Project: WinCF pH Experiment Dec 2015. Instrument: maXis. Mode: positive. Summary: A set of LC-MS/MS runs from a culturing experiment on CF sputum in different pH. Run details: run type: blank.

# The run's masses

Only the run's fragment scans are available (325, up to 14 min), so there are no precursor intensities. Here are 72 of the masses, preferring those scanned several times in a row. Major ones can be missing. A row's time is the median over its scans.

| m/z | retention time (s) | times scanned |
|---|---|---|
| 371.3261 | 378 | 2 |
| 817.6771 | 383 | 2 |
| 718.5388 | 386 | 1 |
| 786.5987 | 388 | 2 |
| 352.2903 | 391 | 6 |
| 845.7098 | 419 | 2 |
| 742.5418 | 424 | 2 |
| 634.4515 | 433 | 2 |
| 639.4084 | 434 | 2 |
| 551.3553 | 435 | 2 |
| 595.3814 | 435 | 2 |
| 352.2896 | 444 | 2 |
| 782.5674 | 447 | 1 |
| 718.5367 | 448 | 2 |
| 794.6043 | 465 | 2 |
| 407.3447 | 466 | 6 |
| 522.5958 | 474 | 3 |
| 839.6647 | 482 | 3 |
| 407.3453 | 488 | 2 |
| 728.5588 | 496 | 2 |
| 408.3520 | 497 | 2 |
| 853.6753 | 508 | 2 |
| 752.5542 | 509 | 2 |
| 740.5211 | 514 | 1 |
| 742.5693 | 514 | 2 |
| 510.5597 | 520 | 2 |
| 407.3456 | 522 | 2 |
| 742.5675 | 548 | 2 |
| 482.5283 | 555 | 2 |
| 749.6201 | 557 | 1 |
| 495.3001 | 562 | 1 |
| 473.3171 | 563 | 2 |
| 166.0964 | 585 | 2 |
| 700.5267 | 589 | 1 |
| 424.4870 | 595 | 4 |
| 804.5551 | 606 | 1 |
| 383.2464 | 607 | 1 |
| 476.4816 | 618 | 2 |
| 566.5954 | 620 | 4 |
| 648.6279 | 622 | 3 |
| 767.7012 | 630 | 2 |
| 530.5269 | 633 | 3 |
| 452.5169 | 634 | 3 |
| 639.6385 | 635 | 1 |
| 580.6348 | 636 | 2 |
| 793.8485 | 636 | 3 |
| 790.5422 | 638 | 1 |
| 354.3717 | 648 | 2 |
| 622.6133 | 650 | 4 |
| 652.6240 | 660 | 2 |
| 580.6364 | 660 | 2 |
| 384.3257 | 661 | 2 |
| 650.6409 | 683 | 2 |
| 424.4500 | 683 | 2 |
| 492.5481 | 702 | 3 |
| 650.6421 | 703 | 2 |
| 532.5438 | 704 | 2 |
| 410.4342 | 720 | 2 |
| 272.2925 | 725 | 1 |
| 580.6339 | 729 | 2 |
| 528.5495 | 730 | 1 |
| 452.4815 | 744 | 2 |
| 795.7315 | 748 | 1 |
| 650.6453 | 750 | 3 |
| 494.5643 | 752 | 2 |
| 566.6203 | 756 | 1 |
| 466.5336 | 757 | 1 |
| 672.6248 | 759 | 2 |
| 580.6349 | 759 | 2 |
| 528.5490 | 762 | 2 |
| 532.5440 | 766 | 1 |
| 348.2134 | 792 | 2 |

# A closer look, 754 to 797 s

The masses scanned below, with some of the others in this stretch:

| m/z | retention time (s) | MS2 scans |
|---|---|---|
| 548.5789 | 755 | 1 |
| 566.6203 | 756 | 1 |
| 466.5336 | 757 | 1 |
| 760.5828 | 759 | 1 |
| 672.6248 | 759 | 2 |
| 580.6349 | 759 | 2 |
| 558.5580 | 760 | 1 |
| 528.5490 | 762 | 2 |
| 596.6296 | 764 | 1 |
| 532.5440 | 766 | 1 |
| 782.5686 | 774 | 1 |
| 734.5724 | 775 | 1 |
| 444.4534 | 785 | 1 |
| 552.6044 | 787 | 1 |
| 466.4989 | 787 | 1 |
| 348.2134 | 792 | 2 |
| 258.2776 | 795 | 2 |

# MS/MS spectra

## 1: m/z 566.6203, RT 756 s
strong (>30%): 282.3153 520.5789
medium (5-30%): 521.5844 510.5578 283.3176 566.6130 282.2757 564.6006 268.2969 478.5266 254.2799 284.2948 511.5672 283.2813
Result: Tentative composition C38H80NO+.
Peak formulas, by exact mass: m/z 282.3153 C19H40N+; m/z 284.2948 C18H38NO+; m/z 510.5578 C34H72NO+; m/z 520.5789 C36H74N+

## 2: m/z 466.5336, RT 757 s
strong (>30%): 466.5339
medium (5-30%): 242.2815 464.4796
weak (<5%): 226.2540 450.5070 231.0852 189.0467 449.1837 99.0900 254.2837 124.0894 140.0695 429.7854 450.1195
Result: Tentative composition C32H68N+.

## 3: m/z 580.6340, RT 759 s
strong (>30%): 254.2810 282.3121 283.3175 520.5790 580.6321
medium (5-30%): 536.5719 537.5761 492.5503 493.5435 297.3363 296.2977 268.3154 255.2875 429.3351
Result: Tentative composition C39H82NO+. This scan alone may not settle the call. Much of the strong signal is not assigned to this ion.

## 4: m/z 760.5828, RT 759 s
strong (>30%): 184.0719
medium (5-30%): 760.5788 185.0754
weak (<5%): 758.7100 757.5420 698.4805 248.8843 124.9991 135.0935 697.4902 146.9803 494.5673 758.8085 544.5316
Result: [M+H]+ of PC 34:1, C42H82NO8P.

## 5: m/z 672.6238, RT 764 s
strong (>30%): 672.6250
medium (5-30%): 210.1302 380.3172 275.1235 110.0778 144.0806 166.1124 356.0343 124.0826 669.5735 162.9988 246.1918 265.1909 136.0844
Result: The ion is C42H83NNaO3+. Another ion of the same compound would help confirm this.

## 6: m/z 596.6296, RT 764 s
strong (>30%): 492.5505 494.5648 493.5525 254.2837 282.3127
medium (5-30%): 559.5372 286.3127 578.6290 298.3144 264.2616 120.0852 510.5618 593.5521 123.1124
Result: Tentative composition C39H82NO2+.

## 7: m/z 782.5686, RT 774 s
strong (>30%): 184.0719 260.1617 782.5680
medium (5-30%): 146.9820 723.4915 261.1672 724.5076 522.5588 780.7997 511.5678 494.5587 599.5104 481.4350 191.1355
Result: A weak lead: PC 36:4, C44H80NO8P, [M+H]+. This scan alone may not settle the call.
Peak formulas, by exact mass: m/z 260.1617 C16H22NO2+; m/z 522.5588 C35H72NO+; m/z 723.4915 C41H72O8P+; m/z 782.5680 C44H81NO8P+ (precursor)

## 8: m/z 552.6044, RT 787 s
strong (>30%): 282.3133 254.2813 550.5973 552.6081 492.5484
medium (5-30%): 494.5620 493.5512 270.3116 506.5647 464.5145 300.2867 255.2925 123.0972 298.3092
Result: Tentative composition C37H78NO+.

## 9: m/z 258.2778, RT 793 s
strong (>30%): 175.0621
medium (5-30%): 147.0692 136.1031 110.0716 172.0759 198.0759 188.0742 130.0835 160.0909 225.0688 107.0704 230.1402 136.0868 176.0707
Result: Tentative composition C16H36NO+. Much of the strong signal is not assigned to this ion.

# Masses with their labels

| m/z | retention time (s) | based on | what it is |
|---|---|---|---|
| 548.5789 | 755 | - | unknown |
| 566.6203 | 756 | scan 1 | tentatively C38H80NO+ |
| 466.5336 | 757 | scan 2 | tentatively C32H68N+ |
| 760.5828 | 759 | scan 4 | PC 34:1, C42H82NO8P [M+H]+ |
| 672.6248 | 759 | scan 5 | probably C42H83NNaO3+ |
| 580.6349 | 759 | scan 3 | tentatively C39H82NO+ (the spectrum may be mixed) |
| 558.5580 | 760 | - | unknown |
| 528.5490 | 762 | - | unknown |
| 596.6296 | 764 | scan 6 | tentatively C39H82NO2+ |
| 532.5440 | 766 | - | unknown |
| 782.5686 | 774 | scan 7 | tentatively PC 36:4, C44H80NO8P [M+H]+ |
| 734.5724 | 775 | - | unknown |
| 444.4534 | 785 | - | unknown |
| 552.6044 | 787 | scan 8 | tentatively C37H78NO+ |
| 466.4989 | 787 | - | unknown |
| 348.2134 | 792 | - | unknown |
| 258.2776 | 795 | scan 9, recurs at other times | tentatively C16H36NO+ (the spectrum may be mixed) (perhaps background, or a peak's tail) |